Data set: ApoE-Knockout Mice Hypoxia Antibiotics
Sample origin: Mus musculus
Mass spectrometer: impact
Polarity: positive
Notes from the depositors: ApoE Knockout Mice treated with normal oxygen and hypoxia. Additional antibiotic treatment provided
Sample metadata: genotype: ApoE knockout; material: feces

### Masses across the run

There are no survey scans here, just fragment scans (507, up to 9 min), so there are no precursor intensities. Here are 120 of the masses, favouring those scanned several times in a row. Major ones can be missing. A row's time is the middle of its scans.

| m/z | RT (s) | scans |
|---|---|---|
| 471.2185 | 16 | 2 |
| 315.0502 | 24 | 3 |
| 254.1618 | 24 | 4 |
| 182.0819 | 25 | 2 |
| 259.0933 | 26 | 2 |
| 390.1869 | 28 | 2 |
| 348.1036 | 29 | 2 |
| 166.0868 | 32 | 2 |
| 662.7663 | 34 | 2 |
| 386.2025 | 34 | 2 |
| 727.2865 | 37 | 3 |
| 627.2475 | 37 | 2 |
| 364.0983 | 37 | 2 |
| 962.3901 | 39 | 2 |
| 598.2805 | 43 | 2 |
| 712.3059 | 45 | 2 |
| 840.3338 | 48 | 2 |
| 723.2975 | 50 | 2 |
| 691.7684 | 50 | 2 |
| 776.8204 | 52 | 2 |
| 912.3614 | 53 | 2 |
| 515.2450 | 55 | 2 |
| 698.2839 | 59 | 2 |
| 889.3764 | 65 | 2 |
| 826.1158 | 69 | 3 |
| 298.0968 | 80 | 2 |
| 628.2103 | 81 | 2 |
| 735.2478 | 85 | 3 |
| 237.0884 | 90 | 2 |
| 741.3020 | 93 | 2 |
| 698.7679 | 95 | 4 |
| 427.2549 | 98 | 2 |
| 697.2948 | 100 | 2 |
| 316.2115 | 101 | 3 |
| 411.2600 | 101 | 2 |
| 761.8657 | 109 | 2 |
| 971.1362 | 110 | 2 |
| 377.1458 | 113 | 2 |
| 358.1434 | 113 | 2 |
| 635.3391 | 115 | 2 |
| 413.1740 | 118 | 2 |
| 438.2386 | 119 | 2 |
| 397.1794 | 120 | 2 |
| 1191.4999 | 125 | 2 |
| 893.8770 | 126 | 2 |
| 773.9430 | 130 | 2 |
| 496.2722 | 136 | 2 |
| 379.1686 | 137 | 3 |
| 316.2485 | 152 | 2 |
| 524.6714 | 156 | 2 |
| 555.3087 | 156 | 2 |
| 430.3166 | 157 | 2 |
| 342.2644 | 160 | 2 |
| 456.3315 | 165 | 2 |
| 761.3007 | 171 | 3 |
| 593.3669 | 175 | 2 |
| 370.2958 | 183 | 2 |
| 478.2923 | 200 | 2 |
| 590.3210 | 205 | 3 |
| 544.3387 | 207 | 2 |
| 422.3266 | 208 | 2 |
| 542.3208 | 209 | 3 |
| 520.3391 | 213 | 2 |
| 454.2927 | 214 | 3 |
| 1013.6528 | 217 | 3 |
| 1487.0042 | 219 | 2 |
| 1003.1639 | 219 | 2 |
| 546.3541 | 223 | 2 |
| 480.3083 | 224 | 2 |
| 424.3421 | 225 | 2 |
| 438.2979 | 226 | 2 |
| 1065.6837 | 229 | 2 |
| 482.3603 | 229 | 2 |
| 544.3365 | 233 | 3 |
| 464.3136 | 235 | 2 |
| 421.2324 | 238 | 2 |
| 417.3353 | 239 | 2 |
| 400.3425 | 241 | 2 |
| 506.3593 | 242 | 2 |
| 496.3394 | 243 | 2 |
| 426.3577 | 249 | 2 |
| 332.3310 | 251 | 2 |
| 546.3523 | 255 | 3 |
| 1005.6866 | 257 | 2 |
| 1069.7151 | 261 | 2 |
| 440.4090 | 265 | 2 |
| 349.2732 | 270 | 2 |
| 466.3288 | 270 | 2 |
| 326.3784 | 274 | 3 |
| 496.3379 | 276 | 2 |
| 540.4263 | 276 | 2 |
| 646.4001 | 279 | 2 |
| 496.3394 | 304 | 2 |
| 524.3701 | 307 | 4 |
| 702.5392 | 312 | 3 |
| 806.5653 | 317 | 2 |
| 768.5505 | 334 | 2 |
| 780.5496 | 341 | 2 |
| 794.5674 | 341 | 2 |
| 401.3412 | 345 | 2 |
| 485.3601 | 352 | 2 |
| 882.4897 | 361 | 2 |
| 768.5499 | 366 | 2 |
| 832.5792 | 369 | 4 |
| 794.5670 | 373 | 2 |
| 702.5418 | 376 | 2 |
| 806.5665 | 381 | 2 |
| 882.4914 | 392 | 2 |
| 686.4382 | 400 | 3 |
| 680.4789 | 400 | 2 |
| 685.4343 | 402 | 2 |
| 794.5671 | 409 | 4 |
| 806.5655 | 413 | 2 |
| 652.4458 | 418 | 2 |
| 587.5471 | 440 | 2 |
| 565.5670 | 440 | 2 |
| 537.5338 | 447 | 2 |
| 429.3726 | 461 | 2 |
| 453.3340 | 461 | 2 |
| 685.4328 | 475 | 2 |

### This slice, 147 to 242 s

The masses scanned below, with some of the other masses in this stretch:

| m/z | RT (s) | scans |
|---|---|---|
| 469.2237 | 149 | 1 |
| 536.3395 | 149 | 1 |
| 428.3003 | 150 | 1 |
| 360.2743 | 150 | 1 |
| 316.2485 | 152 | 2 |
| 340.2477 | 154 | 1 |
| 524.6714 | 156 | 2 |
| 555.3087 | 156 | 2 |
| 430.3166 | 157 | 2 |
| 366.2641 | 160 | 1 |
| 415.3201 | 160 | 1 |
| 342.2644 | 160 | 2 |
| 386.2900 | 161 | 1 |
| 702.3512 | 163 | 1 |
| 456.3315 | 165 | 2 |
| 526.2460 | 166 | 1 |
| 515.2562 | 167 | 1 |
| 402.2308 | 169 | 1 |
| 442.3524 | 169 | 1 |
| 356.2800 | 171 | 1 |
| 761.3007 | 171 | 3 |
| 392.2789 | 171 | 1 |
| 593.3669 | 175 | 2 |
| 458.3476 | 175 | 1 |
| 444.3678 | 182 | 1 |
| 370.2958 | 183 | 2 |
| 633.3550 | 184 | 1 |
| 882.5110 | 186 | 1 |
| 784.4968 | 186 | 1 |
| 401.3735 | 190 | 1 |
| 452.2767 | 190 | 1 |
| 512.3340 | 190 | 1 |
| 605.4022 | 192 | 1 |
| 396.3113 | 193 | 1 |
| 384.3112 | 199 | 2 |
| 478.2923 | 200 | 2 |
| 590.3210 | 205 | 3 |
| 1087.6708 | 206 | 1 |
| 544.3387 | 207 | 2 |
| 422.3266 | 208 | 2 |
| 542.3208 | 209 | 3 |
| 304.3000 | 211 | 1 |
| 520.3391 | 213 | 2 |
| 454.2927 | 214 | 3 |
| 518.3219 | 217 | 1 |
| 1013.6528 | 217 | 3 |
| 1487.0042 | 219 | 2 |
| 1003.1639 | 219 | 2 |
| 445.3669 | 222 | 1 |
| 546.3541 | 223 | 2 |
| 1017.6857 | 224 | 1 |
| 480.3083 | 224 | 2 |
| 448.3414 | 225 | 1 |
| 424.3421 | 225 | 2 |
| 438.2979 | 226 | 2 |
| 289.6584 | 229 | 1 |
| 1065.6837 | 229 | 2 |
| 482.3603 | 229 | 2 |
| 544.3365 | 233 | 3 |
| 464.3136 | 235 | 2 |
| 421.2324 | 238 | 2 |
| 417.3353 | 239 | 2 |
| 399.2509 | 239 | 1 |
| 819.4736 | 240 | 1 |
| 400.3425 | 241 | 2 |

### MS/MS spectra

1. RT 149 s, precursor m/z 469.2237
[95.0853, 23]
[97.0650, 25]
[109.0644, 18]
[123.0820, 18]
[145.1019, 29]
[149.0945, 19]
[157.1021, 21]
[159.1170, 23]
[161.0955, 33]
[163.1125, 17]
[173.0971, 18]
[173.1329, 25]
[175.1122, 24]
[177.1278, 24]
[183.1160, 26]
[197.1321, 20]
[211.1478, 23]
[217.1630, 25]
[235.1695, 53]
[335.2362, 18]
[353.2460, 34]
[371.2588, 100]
Likely formula C24H36O7S ([M+H]+, ion C24H37O7S+). Class: Steroids and steroid derivatives.
Fragment ions: 371.2588 C24H35O3+ (loss of H2O4S); 235.1695 C15H23O2+; 217.1630 C12H25OS+; 211.1478 C16H19+; 197.1321 C15H17+; 177.1278 C12H17O+; 175.1122 C12H15O+; 173.1329 C13H17+; 173.0971 C12H13O+; 163.1125 C11H15O+; 161.0955 C11H13O+; 159.1170 C12H15+; 157.1021 C12H13+; 145.1019 C11H13+; 109.0644 C7H9O+; 97.0650 C6H9O+; 95.0853 C7H11+

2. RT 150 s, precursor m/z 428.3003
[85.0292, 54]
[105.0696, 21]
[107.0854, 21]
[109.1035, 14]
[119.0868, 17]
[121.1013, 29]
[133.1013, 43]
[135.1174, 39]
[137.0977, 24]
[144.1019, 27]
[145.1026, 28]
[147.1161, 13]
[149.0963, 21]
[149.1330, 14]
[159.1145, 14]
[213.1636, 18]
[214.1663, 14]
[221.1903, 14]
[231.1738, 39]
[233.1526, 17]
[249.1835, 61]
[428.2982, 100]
Level 3: CAR 16:2;O2 | C23H41NO6 | [M+H]+. The places of the oxygens and of any double bond are not determined.
Fragment ions: 428.2982 C23H42NO6+ precursor; 231.1738 C16H23O+; 221.1903 C15H25O+; 213.1636 C16H21+; 149.1330 C11H17+; 149.0963 C10H13O+; 144.1019 C7H14NO2+; 135.1174 C10H15+; 133.1013 C10H13+; 121.1013 C9H13+; 107.0854 C8H11+; 105.0696 C8H9+; 85.0292 C4H5O2+

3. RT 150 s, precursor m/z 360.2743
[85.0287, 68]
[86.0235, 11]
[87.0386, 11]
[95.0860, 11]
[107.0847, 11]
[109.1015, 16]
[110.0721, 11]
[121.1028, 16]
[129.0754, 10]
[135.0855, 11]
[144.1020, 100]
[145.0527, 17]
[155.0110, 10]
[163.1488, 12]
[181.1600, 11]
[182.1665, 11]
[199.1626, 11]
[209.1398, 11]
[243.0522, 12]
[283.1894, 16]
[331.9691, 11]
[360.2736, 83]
Lipid: CAR 12:0;O (C19H37NO5, [M+H]+).
Fragment ions: 360.2736 C19H38NO5+ precursor; 283.1894 C16H27O4+; 209.1398 C9H21O5+; 181.1600 C12H21O+; 163.1488 C12H19+; 144.1020 C7H14NO2+; 109.1015 C8H13+; 95.0860 C7H11+; 86.0235 C3H4NO2+; 85.0287 C4H5O2+

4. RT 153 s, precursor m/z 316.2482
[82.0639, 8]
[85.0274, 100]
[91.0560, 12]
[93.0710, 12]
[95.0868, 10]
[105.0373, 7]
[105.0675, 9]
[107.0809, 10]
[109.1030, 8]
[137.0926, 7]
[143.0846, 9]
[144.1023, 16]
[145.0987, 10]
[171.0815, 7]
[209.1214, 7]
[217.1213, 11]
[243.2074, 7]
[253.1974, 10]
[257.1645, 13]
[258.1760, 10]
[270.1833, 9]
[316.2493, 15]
Tentative composition C17H34NO4+.

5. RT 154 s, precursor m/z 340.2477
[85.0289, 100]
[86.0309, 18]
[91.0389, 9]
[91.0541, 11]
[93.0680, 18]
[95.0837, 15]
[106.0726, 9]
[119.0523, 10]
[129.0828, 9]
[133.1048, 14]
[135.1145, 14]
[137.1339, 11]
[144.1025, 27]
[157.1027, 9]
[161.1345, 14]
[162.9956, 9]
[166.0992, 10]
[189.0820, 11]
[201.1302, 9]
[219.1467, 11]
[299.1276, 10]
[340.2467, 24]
CAR 12:2, C19H33NO4, [M+H]+; acylcarnitine by its class-specific fragments.
Fragment ions: 340.2467 C19H34NO4+ precursor; 144.1025 C7H14NO2+; 91.0541 C7H7+; 91.0389 C3H7O3+; 85.0289 C4H5O2+

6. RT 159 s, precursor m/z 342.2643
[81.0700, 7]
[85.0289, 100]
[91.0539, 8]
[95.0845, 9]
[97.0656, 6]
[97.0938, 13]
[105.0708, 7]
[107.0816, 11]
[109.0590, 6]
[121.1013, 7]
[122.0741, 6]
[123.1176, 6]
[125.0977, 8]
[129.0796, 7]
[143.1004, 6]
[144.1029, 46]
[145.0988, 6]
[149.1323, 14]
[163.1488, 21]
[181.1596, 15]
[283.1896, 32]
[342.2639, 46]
CAR 12:1, C19H35NO4, [M+H]+; acylcarnitine by its class-specific fragments.
Fragment ions: 342.2639 C19H36NO4+ precursor; 283.1896 C16H27O4+ (loss of C3H9N); 181.1596 C12H21O+; 163.1488 C12H19+; 149.1323 C11H17+; 144.1029 C7H14NO2+; 123.1176 C9H15+; 121.1013 C9H13+; 105.0708 C8H9+; 97.0656 C6H9O+; 91.0539 C7H7+; 85.0289 C4H5O2+; 81.0700 C6H9+

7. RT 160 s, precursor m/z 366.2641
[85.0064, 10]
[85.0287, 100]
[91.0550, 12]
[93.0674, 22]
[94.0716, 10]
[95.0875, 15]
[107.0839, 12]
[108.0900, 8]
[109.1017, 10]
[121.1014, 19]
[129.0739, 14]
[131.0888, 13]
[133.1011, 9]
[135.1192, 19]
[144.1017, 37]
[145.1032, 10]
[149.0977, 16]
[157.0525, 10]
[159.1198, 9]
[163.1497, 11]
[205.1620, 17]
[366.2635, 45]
Ion formula C21H36NO4+; adduct and structure open.
Fragment ions: 366.2635 C21H36NO4+ precursor; 144.1017 C7H14NO2+; 133.1011 C10H13+; 121.1014 C9H13+; 109.1017 C8H13+; 91.0550 C7H7+; 85.0287 C4H5O2+

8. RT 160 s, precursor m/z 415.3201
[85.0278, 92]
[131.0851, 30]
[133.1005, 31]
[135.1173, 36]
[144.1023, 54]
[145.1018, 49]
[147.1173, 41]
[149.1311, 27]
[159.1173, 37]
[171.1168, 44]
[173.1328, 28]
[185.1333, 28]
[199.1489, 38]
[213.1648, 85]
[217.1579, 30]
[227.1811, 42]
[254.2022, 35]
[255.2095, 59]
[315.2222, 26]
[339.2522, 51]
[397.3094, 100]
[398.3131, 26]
Ion formula C27H43O3+; adduct and structure open. Class: Steroids and steroid derivatives.
Fragment ions: 397.3094 C27H41O2+ (loss of H2O); 254.2022 C19H26+•; 227.1811 C17H23+; 213.1648 C16H21+; 199.1489 C15H19+; 185.1333 C14H17+; 173.1328 C13H17+; 171.1168 C13H15+; 159.1173 C12H15+; 147.1173 C11H15+; 145.1018 C11H13+; 135.1173 C10H15+; 133.1005 C10H13+; 131.0851 C10H11+; 85.0278 C4H5O2+

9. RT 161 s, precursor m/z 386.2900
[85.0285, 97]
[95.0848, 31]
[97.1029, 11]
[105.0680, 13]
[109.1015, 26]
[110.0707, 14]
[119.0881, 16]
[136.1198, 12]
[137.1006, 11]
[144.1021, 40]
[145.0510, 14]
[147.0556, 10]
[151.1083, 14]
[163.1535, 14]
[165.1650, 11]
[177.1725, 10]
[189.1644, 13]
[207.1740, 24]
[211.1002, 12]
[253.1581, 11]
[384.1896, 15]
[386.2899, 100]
acylcarnitine; CAR 14:1;O; C21H39NO5; [M+H]+.
Fragment ions: 386.2899 C21H40NO5+ precursor; 207.1740 C14H23O+; 189.1644 C14H21+; 165.1650 C12H21+; 144.1021 C7H14NO2+; 109.1015 C8H13+; 95.0848 C7H11+; 85.0285 C4H5O2+

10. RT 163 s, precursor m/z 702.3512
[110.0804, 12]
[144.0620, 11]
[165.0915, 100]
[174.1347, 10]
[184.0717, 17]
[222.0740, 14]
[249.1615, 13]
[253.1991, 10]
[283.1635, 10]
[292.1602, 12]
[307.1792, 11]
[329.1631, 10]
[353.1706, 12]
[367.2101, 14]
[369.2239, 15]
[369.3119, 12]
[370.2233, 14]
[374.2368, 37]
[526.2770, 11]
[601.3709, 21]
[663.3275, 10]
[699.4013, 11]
Formula candidates: C41H47F3N3O4+, score 0.89. The first would be C41H46F3N3O4 as [M+H]+. Under C41H47F3N3O4+: fragments: 253.1991 C13H27F2O2+, 184.0717 C7H10N3O3+, 165.0915 C10H13O2+, 144.0620 C7H8F2N+. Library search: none.

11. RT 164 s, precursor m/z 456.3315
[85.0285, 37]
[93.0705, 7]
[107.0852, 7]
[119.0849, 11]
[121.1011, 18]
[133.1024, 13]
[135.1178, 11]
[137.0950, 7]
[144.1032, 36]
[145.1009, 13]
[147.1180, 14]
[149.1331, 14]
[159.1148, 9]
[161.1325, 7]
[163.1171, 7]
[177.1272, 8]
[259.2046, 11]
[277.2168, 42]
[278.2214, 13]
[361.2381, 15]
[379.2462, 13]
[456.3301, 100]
acylcarnitine; CAR 18:2;O2; C25H45NO6; [M+H]+.
Fragment ions: 456.3301 C25H46NO6+ precursor; 361.2381 C22H33O4+; 277.2168 C18H29O2+; 177.1272 C12H17O+; 161.1325 C12H17+; 149.1331 C11H17+; 147.1180 C11H15+; 145.1009 C11H13+; 135.1178 C10H15+; 133.1024 C10H13+; 121.1011 C9H13+; 119.0849 C9H11+; 107.0852 C8H11+; 93.0705 C7H9+; 85.0285 C4H5O2+

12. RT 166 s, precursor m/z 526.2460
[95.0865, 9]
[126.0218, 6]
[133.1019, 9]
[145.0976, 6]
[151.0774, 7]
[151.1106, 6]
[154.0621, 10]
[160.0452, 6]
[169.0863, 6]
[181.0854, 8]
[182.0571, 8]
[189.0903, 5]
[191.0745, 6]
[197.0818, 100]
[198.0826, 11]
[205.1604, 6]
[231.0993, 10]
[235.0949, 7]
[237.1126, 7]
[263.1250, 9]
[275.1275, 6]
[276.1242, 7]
Low-mass fragments fit 145.0976 C6H13N2O2+, 133.1019 C10H13+, 95.0865 C7H11+. No formula scored well. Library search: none.

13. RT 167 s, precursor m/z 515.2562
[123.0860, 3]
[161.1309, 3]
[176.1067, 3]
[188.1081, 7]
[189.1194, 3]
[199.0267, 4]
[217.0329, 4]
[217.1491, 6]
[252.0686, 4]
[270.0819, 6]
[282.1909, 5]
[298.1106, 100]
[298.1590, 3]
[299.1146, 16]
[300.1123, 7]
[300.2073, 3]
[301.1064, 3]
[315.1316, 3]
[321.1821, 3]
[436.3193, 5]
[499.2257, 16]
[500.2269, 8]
Formula candidates: C28H39N2O5S+, score 0.10. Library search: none.

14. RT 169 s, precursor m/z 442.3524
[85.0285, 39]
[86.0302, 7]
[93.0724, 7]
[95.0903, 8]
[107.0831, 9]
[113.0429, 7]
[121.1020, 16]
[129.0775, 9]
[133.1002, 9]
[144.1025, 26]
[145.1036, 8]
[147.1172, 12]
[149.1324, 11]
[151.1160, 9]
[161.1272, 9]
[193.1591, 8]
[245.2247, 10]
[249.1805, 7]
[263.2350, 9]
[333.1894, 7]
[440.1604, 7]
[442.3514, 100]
Fragments are those of a acylcarnitine. Mass fits CAR 18:1;O, C25H47NO5, as [M+H]+. Only the carbons, unsaturation and extra oxygens of the chain are known.
Fragment ions: 442.3514 C25H48NO5+ precursor; 193.1591 C13H21O+; 149.1324 C11H17+; 147.1172 C11H15+; 144.1025 C7H14NO2+; 121.1020 C9H13+; 85.0285 C4H5O2+

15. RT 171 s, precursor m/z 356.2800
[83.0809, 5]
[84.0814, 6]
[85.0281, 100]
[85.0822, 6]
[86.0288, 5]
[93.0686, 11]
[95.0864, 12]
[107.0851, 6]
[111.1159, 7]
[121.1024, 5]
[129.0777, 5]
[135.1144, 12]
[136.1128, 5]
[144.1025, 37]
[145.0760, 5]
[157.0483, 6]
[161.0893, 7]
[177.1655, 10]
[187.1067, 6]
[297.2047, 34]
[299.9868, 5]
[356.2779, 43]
Level 3: CAR 13:1 | C20H37NO4 | [M+H]+.
Fragment ions: 356.2779 C20H38NO4+ precursor; 144.1025 C7H14NO2+; 136.1128 C9H14N+; 121.1024 C9H13+; 107.0851 C8H11+; 95.0864 C7H11+; 85.0281 C4H5O2+; 84.0814 C5H10N+

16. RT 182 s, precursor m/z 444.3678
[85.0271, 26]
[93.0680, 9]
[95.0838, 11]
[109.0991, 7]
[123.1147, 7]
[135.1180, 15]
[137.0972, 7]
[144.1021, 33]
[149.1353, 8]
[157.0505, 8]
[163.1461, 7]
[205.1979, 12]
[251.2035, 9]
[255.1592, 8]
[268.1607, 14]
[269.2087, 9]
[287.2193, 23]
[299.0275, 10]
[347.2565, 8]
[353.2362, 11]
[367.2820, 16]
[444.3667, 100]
A weak lead: CAR 18:0;O, C25H49NO5, [M+H]+.

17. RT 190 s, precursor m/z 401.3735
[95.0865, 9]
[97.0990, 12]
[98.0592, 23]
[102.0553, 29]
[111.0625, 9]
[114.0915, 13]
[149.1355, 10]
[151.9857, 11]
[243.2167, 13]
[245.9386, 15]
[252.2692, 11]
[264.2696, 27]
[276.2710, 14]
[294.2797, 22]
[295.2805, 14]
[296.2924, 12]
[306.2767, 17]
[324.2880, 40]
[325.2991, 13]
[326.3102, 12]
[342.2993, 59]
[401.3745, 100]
Low-mass fragments fit 102.0553 C4H8NO2+, 95.0865 C7H11+. No formula scored well. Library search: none.

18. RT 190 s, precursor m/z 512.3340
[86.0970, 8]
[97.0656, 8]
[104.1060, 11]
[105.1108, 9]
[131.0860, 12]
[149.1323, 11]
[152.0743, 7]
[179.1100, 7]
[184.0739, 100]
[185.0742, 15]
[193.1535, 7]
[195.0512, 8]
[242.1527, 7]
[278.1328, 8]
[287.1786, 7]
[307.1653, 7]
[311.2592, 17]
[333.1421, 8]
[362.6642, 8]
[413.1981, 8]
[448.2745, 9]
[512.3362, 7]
Likely formula C24H50NO8P ([M+H]+, ion C24H51NO8P+). Class: Glycerophospholipids.
Candidates for C24H50NO8P [M+H]+, with the chance of each: 0.05 CCCCCCCCOCC(COP(=O)([O-])OCC[N+](C)(C)C)OCCCCCCCC(=O)O (in silico); 0.05 CCCCCCCCOC(COCCCCCCCC(=O)O)COP(=O)([O-])OCC[N+](C)(C)C (in silico); 0.90 none of these
Fragment ions: 512.3362 C24H51NO8P+ precursor; 311.2592 C19H35O3+; 242.1527 C9H25NO4P+; 184.0739 C5H15NO4P+; 149.1323 C11H17+; 131.0860 C10H11+; 97.0656 C6H9O+; 86.0970 C5H12N+

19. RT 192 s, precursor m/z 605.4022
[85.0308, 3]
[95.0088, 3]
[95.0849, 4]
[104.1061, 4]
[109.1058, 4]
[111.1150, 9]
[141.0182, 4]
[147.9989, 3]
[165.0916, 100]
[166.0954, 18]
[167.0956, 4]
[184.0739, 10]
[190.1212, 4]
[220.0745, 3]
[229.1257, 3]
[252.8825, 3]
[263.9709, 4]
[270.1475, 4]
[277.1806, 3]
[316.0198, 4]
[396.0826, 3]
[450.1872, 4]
Ion formula C35H57O8+; adduct and structure open. This scan alone may not settle the call.
Fragment ions: 165.0916 C10H13O2+

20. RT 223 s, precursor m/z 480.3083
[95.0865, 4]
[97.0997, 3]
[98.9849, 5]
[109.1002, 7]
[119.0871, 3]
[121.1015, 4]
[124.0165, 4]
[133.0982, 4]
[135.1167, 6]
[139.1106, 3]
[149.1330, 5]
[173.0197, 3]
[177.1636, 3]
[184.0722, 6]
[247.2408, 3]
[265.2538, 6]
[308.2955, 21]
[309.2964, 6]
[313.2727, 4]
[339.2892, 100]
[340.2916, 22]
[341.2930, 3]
Ion formula C23H47NO7P+; adduct and structure open. Class: Glycerophospholipids. This scan alone may not settle the call.
Fragment ions: 339.2892 C21H39O3+; 308.2955 C20H38NO+; 265.2538 C18H33O+; 149.1330 C11H17+; 135.1167 C10H15+; 121.1015 C9H13+; 98.9849 H4O4P+; 95.0865 C7H11+

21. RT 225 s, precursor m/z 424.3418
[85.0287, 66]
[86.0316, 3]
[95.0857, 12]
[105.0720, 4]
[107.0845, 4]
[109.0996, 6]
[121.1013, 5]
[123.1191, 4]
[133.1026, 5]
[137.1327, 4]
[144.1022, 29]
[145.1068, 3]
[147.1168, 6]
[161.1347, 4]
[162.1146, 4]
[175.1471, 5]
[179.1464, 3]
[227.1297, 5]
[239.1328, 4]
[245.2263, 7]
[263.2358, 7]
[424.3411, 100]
Probably CAR 18:2, C25H46NO4, as [M]+.
Fragment ions: 424.3411 C25H46NO4+ precursor; 245.2263 C18H29+; 147.1168 C11H15+; 144.1022 C7H14NO2+; 137.1327 C10H17+; 121.1013 C9H13+; 95.0857 C7H11+; 85.0287 C4H5O2+

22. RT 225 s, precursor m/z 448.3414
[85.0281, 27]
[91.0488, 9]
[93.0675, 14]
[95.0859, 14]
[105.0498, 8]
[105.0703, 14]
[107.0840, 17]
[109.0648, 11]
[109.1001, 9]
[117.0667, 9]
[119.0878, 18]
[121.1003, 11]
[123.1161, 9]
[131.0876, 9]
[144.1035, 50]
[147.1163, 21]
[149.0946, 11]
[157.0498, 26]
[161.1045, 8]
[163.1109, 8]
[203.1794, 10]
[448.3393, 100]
Low-mass fragments fit 147.1163 C11H15+, 105.0703 C8H9+, 95.0859 C7H11+, 85.0281 C4H5O2+. No formula scored well. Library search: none.

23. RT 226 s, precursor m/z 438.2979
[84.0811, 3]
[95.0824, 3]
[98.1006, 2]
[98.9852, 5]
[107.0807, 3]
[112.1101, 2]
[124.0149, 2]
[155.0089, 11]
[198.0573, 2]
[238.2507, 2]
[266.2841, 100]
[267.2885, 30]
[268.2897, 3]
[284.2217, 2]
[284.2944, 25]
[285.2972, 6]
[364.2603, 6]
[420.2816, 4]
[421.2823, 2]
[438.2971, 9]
Likely formula C21H44NO6P ([M+H]+, ion C21H45NO6P+). This scan alone may not settle the call.
Fragment ions: 438.2971 C21H45NO6P+ precursor; 364.2603 C18H39NO4P+ (loss of C3H6O2); 284.2944 C18H38NO+; 266.2841 C18H36N+; 98.9852 H4O4P+

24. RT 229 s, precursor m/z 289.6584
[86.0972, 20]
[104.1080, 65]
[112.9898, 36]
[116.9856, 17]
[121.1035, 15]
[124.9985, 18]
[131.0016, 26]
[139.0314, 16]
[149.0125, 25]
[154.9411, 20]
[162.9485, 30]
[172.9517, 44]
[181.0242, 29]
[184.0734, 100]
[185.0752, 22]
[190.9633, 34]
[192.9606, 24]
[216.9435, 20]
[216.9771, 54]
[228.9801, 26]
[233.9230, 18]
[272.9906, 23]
Low-mass fragments fit 86.0972 C5H12N+. No formula scored well. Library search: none.

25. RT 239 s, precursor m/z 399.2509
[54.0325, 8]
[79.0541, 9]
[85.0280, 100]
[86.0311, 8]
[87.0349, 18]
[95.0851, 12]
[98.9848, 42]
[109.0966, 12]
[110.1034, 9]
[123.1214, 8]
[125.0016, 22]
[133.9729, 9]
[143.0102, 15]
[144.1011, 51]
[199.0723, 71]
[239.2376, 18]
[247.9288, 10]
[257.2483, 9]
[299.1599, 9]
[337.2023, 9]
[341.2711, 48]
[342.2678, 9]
[M+H]+ of C18H39O7P; best candidate, uncertain: Tri(butoxyethyl)phosphate, CCCCOCCOP(=O)(OCCOCCCC)OCCOCCCC. Class: Organic phosphoric acids and derivatives.
Candidates for C18H39O7P [M+H]+, with the chance of each: 0.63 Tri(butoxyethyl)phosphate, CCCCOCCOP(=O)(OCCOCCCC)OCCOCCCC; 0.07 tris[1-(2-methylpropoxy)ethyl] phosphate, CC(C)COC(C)OP(=O)(OC(C)OCC(C)C)OC(C)OCC(C)C; 0.30 none of these
Fragment ions: 257.2483 C16H33O2+; 239.2376 C16H31O+; 199.0723 C6H16O5P+; 143.0102 C2H8O5P+; 98.9848 H4O4P+; 95.0851 C7H11+; 85.0280 C4H5O2+; 79.0541 C6H7+

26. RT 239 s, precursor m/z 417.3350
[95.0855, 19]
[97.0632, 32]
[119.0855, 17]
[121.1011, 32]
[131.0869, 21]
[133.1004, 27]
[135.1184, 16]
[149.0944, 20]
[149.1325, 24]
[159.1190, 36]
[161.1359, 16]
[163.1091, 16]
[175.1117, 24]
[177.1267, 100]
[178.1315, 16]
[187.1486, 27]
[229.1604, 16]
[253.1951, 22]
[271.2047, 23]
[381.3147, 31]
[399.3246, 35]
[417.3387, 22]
Ion formula C27H45O3+; adduct and structure open. This scan alone may not settle the call.

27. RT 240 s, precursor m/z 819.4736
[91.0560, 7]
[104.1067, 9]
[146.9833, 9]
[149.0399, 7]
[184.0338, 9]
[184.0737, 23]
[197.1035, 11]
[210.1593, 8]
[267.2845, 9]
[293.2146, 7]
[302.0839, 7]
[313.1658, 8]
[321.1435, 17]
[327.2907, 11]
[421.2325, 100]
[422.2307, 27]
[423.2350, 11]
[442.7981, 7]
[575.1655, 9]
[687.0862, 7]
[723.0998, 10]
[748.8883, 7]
Appears at about the same time as scan 25, and the two masses fit one molecule, C18H39O7P, as [M+H]+ there and [2M+Na]+ here. So this ion is probably C36H78NaO14P2+.
Fragment ions: 421.2325 C18H39NaO7P+; 327.2907 C20H39O3+; 321.1435 C12H27NaO6P+; 313.1658 C16H25O6+; 197.1035 C7H17O6+

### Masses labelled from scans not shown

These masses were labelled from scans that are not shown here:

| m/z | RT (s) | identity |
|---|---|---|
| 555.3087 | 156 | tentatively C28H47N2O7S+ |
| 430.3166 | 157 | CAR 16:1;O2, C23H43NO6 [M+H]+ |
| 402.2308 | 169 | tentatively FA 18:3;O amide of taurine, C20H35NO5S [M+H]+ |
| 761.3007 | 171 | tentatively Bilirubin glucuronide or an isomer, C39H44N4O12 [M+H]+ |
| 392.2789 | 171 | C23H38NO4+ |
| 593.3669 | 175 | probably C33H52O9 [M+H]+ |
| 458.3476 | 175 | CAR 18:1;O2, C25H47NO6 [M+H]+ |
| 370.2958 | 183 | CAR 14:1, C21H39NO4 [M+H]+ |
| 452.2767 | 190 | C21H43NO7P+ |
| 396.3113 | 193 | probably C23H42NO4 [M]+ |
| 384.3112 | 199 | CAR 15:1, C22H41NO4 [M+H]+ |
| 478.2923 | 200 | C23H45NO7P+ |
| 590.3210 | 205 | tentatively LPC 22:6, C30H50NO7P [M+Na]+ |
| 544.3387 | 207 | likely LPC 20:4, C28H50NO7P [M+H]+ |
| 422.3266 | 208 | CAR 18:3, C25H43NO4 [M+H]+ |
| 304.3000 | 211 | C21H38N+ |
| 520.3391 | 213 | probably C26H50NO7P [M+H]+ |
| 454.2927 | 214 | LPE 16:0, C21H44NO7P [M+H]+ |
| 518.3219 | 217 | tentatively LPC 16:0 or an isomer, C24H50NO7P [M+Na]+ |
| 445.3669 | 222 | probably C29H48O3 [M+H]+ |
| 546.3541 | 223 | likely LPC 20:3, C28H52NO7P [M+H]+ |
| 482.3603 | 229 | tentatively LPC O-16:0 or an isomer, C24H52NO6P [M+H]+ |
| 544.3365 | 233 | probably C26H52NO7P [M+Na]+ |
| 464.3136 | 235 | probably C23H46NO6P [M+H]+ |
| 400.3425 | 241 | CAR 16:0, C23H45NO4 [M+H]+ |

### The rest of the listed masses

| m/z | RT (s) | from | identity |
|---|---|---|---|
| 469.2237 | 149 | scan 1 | probably C24H36O7S [M+H]+ |
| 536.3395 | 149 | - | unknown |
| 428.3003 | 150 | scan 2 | CAR 16:2;O2, C23H41NO6 [M+H]+ |
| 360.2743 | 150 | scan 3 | CAR 12:0;O, C19H37NO5 [M+H]+ |
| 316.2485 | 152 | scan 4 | tentatively C17H34NO4+ |
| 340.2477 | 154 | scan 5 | CAR 12:2, C19H33NO4 [M+H]+ |
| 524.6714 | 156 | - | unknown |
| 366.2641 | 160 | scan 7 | C21H36NO4+ |
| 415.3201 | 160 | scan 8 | C27H43O3+ |
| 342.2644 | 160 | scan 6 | CAR 12:1, C19H35NO4 [M+H]+ |
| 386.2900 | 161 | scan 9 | CAR 14:1;O, C21H39NO5 [M+H]+ |
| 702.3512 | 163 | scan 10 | unknown |
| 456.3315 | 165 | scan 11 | CAR 18:2;O2, C25H45NO6 [M+H]+ |
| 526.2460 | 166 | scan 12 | unknown |
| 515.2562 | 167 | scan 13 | unknown |
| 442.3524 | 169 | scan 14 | CAR 18:1;O, C25H47NO5 [M+H]+ |
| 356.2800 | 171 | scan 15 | CAR 13:1, C20H37NO4 [M+H]+ |
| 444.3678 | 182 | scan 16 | tentatively CAR 18:0;O, C25H49NO5 [M+H]+ |
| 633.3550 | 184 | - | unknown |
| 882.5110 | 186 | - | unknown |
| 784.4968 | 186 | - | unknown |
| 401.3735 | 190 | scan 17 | unknown |
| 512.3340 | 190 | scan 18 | probably C24H50NO8P [M+H]+ |
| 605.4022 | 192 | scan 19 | probably C35H57O8+ |
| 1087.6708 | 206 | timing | probably [2M+H]+ of the molecule that gives 544.3387 (likely LPC 20:4) |
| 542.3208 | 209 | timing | probably [M+Na]+ of the molecule that gives 520.3391 (C26H50NO7P) |
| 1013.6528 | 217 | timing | probably [2M+Na]+ of the molecule that gives 518.3219 (tentatively LPC 16:0 or an isomer) |
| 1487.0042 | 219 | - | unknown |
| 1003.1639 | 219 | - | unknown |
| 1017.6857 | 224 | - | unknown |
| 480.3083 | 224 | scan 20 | probably C23H47NO7P+ |
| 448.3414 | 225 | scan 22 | unknown |
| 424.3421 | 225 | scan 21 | likely CAR 18:2, C25H46NO4 [M]+ |
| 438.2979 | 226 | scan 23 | probably C21H44NO6P [M+H]+ |
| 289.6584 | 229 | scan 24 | unknown |
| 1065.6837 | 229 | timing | probably [2M+Na]+ of the molecule that gives 544.3365 (C26H52NO7P) |
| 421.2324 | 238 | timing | probably [M+Na]+ of the molecule that gives 399.2509 (tentatively Tri(butoxyethyl)phosphate), usually a lab contaminant |
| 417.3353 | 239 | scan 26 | probably C27H45O3+ |
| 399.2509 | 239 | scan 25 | tentatively Tri(butoxyethyl)phosphate, C18H39O7P [M+H]+, usually a lab contaminant |
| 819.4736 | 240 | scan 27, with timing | probably [2M+Na]+ of the molecule that gives 399.2509 (tentatively Tri(butoxyethyl)phosphate), usually a lab contaminant |

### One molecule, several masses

- At 207 s, 2 masses probably come from one molecule, likely LPC 20:4 (C28H50NO7P): 544.3387 [M+H]+ and 1087.6708 [2M+H]+.
- At 213 s, 2 masses probably come from one molecule, C26H50NO7P: 520.3391 [M+H]+ and 542.3208 [M+Na]+.
- At 217 s, 2 masses probably come from one molecule, tentatively LPC 16:0 or an isomer (C24H50NO7P): 518.3219 [M+Na]+ and 1013.6528 [2M+Na]+.
- At 233 s, 2 masses probably come from one molecule, C26H52NO7P: 544.3365 [M+Na]+ and 1065.6837 [2M+Na]+.
- At 239 s, 3 masses probably come from one molecule, tentatively Tri(butoxyethyl)phosphate (C18H39O7P), usually a lab contaminant: 399.2509 [M+H]+, 421.2324 [M+Na]+ and 819.4736 [2M+Na]+.